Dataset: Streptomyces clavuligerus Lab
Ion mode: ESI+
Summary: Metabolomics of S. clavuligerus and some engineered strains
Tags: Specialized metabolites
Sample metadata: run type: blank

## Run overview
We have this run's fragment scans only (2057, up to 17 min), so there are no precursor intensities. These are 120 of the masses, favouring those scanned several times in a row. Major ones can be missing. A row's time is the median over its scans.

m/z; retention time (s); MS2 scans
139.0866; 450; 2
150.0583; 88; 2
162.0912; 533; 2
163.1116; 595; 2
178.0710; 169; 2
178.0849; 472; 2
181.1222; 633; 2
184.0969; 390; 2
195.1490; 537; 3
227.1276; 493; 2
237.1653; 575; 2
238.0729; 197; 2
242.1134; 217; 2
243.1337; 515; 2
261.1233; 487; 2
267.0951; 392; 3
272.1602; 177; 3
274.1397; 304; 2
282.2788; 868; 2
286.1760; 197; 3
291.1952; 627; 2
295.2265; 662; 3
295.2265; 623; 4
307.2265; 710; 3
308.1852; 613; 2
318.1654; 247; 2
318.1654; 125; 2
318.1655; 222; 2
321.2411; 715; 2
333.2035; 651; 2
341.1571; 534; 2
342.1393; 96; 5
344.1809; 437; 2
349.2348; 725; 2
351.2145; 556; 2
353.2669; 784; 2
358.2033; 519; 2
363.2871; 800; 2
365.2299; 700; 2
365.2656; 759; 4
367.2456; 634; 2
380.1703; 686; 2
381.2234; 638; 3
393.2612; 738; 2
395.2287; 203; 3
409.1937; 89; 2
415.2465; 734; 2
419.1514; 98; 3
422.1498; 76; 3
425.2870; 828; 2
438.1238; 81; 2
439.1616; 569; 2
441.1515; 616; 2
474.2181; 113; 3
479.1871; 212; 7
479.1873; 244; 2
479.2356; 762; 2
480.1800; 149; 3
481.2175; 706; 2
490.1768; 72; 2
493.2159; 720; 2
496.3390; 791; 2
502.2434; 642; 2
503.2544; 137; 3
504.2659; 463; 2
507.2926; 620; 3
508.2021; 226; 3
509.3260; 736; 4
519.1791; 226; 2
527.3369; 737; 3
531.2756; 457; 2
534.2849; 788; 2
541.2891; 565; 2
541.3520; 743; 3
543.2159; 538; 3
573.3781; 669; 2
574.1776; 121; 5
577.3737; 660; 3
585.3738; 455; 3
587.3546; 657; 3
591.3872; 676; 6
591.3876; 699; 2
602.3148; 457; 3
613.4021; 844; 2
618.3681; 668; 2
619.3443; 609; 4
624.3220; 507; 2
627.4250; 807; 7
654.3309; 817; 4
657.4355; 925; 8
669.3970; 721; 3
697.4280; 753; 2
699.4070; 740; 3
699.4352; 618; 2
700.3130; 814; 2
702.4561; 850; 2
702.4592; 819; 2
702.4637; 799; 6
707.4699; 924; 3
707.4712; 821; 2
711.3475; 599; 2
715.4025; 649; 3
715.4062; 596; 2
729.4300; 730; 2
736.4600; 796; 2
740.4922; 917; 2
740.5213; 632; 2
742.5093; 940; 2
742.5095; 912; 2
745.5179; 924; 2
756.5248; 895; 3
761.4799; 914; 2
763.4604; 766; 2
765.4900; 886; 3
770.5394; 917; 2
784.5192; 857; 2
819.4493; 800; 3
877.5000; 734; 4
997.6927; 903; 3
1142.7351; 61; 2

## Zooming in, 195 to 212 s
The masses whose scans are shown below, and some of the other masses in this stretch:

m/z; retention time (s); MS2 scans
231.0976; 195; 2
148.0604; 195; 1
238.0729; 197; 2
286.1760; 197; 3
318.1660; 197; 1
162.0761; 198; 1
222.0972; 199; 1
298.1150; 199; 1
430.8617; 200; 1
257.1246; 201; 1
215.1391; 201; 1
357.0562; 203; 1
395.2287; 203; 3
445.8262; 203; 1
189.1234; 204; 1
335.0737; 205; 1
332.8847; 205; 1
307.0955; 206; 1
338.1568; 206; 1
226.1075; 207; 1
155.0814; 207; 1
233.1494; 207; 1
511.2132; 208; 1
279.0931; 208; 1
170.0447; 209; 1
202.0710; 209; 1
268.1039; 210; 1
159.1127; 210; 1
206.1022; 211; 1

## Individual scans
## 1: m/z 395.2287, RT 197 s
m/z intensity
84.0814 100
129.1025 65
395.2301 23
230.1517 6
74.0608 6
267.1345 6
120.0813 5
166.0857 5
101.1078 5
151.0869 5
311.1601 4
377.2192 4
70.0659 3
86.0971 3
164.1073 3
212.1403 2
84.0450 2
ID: [M+H]+ of C19H30N4O5; a weak lead is Lys-Thr-Phe, CC(O)C(NC(=O)C(N)CCCCN)C(=O)NC(Cc1ccccc1)C(=O)O or something close to it.
Peaks:
74.0608: C3H8NO+
84.0814: C5H10N+
101.1078: C5H13N2+
120.0813: C8H10N+
129.1025: C6H13N2O+
151.0869: C8H11N2O+
166.0857: C9H12NO2+
267.1345: C13H19N2O4+
311.1601: C15H23N2O5+
395.2301: C19H31N4O5+ precursor

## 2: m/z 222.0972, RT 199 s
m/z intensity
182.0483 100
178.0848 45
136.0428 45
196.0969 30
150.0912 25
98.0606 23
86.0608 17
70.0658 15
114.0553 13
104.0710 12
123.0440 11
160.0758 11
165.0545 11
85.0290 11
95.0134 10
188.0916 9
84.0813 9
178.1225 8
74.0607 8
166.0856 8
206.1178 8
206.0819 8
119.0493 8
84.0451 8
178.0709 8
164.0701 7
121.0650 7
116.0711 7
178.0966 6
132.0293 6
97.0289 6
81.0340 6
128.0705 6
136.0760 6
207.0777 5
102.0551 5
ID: Best ion formula, uncertain: C8H16NO6+. Much of the strong signal is not assigned to this ion.

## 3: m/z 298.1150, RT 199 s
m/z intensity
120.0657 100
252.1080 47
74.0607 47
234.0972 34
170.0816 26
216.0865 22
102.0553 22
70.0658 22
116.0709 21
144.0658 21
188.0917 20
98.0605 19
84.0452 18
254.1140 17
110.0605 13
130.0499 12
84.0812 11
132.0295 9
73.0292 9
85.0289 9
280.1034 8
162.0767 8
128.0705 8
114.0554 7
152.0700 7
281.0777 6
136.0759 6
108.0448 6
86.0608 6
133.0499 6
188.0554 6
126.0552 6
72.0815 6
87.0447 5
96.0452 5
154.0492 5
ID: Fragments with one fitting formula: 170.0816 C8H12NO3+, 162.0767 C6H12NO4+, 144.0658 C6H10NO3+, 136.0759 C8H10NO+, 133.0499 C5H9O4+, 130.0499 C5H8NO3+, 128.0705 C6H10NO2+, 126.0552 C6H8NO2+, 120.0657 C4H10NO3+, 116.0709 C5H10NO2+, 114.0554 C5H8NO2+, 110.0605 C6H8NO+, 108.0448 C6H6NO+, 102.0553 C4H8NO2+, 98.0605 C5H8NO+, 87.0447 C4H7O2+, 86.0608 C4H8NO+, 85.0289 C4H5O2+, 84.0812 C5H10N+, 74.0607 C3H8NO+, 72.0815 C4H10N+, 70.0658 C4H8N+. Often a marker: 70.0658 (proline immonium); isomers are possible. Formula: undetermined. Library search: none.

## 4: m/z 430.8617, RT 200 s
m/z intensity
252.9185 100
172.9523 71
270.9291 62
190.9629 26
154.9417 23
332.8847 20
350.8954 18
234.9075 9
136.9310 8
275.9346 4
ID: Likely inorganic or metal-containing ion.

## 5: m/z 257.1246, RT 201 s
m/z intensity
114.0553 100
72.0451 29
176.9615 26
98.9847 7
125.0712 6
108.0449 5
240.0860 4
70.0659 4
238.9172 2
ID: Best ion formula, uncertain: C10H17N4O4+.
Peaks:
72.0451: C3H6NO+
108.0449: C6H6NO+
114.0553: C5H8NO2+
125.0712: C6H9N2O+

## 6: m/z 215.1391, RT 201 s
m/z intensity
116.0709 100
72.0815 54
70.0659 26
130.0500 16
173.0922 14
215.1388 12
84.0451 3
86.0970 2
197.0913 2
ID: C10H19N2O3+; most likely C10H18N2O3 as [M+H]+. No structure assigned.
Peaks:
70.0659: C4H8N+
72.0815: C4H10N+
116.0709: C5H10NO2+
130.0500: C5H8NO3+
173.0922: C7H13N2O3+
215.1388: C10H19N2O3+ precursor

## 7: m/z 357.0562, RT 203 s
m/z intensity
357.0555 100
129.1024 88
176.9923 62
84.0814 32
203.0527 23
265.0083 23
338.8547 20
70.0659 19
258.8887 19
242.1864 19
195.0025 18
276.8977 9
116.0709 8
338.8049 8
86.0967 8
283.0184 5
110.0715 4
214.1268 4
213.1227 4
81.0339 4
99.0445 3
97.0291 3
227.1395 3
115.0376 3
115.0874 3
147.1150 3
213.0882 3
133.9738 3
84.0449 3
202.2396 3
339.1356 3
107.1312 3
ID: Precursor loses C6H12O6 to 176.9923. Fragments with one fitting formula: 129.1024 C6H13N2O+, 116.0709 C5H10NO2+, 110.0715 C5H8N3+, 86.0967 C5H12N+, 84.0814 C5H10N+. Often a marker: 84.0814 (lysine or pipecolate immonium); isomers are possible. Formula: undetermined. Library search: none.

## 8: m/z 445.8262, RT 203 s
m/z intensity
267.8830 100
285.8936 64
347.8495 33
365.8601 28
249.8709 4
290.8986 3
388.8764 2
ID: Likely inorganic or metal-containing ion.

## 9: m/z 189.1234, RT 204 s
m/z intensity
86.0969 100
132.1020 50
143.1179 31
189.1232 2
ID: C8H17N2O3+; most likely C8H16N2O3 as [M+H]+. No structure assigned.
Peaks:
86.0969: C5H12N+
132.1020: C6H14NO2+
143.1179: C7H15N2O+
189.1232: C8H17N2O3+ precursor
Chance of each structure for C8H16N2O3 [M+H]+:
0.16 Gly-Ile, CCC(C)C(NC(=O)CN)C(=O)O
0.12 Gly-Leu, CC(C)CC(NC(=O)CN)C(=O)O
0.72 none of these

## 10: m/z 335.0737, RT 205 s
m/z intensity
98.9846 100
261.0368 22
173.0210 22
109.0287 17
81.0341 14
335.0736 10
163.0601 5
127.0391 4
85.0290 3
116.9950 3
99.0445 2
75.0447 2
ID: C9H20O11P+; most likely C9H19O11P as [M+H]+. No structure assigned.
Peaks:
81.0341: C5H5O+
98.9846: H4O4P+
109.0287: C6H5O2+
163.0601: C6H11O5+
173.0210: C3H10O6P+
261.0368: C6H14O9P+
335.0736: C9H20O11P+ precursor
Chance of each structure for C9H19O11P [M+H]+:
0.39 Glycerylphosphoinositol, O=P(O)(OCC(O)CO)OC1C(O)C(O)C(O)C(O)C1O
0.04 O=P(O)(OCC(O)CO)OC1OC(CO)C(O)C(O)C1O
0.03 O=P(O)(OC(CO)CO)OC1C(O)C(O)C(O)C(O)C1O (in silico)
0.54 none of these

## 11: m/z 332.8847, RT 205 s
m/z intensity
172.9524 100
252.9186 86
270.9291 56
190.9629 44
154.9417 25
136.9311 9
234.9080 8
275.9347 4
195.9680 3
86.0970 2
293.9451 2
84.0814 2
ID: Likely inorganic or metal-containing ion.

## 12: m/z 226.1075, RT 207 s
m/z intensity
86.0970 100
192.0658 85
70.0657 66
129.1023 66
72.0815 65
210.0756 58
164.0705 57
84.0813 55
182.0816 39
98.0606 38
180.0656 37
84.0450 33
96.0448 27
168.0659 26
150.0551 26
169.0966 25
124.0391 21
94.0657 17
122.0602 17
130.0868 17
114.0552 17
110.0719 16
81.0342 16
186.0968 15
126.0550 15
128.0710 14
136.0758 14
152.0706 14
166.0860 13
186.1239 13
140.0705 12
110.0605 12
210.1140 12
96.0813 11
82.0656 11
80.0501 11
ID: C11H16NO4+; most likely C11H15NO4 as [M+H]+. No structure assigned.
Peaks:
70.0657: C4H8N+
72.0815: C4H10N+
80.0501: C5H6N+
81.0342: C5H5O+
82.0656: C5H8N+
84.0450: C4H6NO+
84.0813: C5H10N+
86.0970: C5H12N+
94.0657: C6H8N+
96.0448: C5H6NO+
96.0813: C6H10N+
98.0606: C5H8NO+
110.0605: C6H8NO+
114.0552: C5H8NO2+
122.0602: C7H8NO+
124.0391: C6H6NO2+
126.0550: C6H8NO2+
128.0710: C6H10NO2+
130.0868: C6H12NO2+
136.0758: C8H10NO+
140.0705: C7H10NO2+
150.0551: C8H8NO2+
152.0706: C8H10NO2+
164.0705: C9H10NO2+
166.0860: C9H12NO2+
168.0659: C8H10NO3+
180.0656: C9H10NO3+
182.0816: C9H12NO3+
192.0658: C10H10NO3+
210.0756: C10H12NO4+

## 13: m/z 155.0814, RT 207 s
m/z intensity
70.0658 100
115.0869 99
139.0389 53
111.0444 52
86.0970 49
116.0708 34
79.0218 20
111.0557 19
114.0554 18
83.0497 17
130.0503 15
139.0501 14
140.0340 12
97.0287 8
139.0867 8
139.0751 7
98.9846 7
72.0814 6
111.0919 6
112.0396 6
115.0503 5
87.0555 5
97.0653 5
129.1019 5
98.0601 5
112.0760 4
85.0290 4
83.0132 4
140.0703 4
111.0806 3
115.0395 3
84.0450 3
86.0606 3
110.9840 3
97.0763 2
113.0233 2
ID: The ion is C7H11N2O2+.
Peaks:
70.0658: C4H8N+
72.0814: C4H10N+
83.0497: C5H7O+
85.0290: C4H5O2+
87.0555: C3H7N2O+
97.0287: C5H5O2+
97.0653: C6H9O+
98.0601: C5H8NO+
111.0444: C6H7O2+
111.0557: C5H7N2O+
111.0919: C6H11N2+
112.0396: C5H6NO2+
112.0760: C6H10NO+
114.0554: C5H8NO2+
115.0503: C4H7N2O2+
116.0708: C5H10NO2+
139.0501: C6H7N2O2+

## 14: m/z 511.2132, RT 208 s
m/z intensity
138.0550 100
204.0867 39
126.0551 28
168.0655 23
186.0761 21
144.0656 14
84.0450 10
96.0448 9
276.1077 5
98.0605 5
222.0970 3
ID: The ion is C20H35N2O13+.
Peaks:
84.0450: C4H6NO+
96.0448: C5H6NO+
98.0605: C5H8NO+
126.0551: C6H8NO2+
138.0550: C7H8NO2+
144.0656: C6H10NO3+
168.0655: C8H10NO3+
186.0761: C8H12NO4+
204.0867: C8H14NO5+
276.1077: C11H18NO7+

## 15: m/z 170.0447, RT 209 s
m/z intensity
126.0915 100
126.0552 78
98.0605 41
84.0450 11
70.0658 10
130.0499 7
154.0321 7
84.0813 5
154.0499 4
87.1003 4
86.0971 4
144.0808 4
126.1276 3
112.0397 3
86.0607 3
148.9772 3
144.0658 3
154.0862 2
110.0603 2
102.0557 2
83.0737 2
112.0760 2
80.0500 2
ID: C7H8NO4+; most likely C7H7NO4 as [M+H]+. No structure assigned.
Peaks:
70.0658: C4H8N+
84.0450: C4H6NO+
98.0605: C5H8NO+
126.0552: C6H8NO2+

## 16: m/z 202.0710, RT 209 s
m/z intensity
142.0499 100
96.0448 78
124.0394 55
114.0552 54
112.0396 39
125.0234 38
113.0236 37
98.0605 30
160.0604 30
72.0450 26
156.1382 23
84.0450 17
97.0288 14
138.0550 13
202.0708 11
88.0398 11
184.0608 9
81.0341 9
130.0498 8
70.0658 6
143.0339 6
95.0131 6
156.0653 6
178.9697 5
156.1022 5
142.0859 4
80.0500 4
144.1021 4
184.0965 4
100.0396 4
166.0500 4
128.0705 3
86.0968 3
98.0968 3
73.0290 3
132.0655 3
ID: The ion is C8H12NO5+.
Peaks:
70.0658: C4H8N+
72.0450: C3H6NO+
80.0500: C5H6N+
81.0341: C5H5O+
84.0450: C4H6NO+
88.0398: C3H6NO2+
95.0131: C5H3O2+
96.0448: C5H6NO+
97.0288: C5H5O2+
98.0605: C5H8NO+
112.0396: C5H6NO2+
113.0236: C5H5O3+
114.0552: C5H8NO2+
124.0394: C6H6NO2+
125.0234: C6H5O3+
130.0498: C5H8NO3+
138.0550: C7H8NO2+
142.0499: C6H8NO3+
143.0339: C6H7O4+
156.0653: C7H10NO3+
160.0604: C6H10NO4+
184.0608: C8H10NO4+
202.0708: C8H12NO5+ precursor
Chance of each structure:
0.29 CC(=O)NC1C(=O)OC(CO)C(O)C1O as [M+H-H2O]+
0.12 CC(=O)NC1=CC(O)C(CO)OC1=O as [M+H]+
0.05 CC(=O)NC1C2OCC(O2)C2OC12O as [M+H]+
0.54 none of these

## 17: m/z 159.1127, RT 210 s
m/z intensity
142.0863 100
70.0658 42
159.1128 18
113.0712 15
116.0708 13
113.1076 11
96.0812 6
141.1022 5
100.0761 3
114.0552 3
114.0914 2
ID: C7H15N2O2+; most likely C7H14N2O2 as [M+H]+. No structure assigned. Likely class: Carboxylic acids and derivatives.
Peaks:
70.0658: C4H8N+
96.0812: C6H10N+
113.0712: C5H9N2O+
113.1076: C6H13N2+
116.0708: C5H10NO2+
141.1022: C7H13N2O+
142.0863: C7H12NO2+
159.1128: C7H15N2O2+ precursor
Chance of each structure for C7H14N2O2 [M+H]+:
0.22 1-(2-aminoethyl)pyrrolidine-2-carboxylic acid, NCCN1CCCC1C(=O)O
0.78 none of these

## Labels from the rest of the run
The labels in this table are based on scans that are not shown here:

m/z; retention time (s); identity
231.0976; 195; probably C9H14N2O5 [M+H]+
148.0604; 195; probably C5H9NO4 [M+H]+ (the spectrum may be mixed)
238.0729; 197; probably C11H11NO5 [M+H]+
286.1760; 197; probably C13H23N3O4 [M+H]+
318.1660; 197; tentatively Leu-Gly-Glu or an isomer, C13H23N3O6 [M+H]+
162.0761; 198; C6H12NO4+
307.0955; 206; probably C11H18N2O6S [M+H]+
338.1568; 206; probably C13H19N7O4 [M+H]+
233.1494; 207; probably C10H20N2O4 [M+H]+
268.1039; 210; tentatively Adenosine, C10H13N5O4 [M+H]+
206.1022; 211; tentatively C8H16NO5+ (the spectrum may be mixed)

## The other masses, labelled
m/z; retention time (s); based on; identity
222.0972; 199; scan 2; tentatively C8H16NO6+ (the spectrum may be mixed)
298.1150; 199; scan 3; unknown
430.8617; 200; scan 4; probably an inorganic or metal-containing ion
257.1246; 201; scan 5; tentatively C10H17N4O4+
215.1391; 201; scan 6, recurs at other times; probably C10H18N2O3 [M+H]+ (perhaps background, or a peak's tail)
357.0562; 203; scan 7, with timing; probably [M+Na]+ of the molecule that gives 335.0737 (C9H19O11P)
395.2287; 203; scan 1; tentatively Lys-Thr-Phe or an isomer, C19H30N4O5 [M+H]+
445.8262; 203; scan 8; probably an inorganic or metal-containing ion
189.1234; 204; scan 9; probably C8H16N2O3 [M+H]+
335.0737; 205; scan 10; probably C9H19O11P [M+H]+
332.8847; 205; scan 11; probably an inorganic or metal-containing ion
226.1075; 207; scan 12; probably C11H15NO4 [M+H]+
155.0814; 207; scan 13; C7H11N2O2+
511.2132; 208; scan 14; C20H35N2O13+
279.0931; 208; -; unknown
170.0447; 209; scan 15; probably C7H7NO4 [M+H]+
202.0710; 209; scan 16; C8H12NO5+
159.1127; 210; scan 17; probably C7H14N2O2 [M+H]+

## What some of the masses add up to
- At 205 s, 2 masses probably come from one molecule, C9H19O11P: 335.0737 [M+H]+ and 357.0562 [M+Na]+.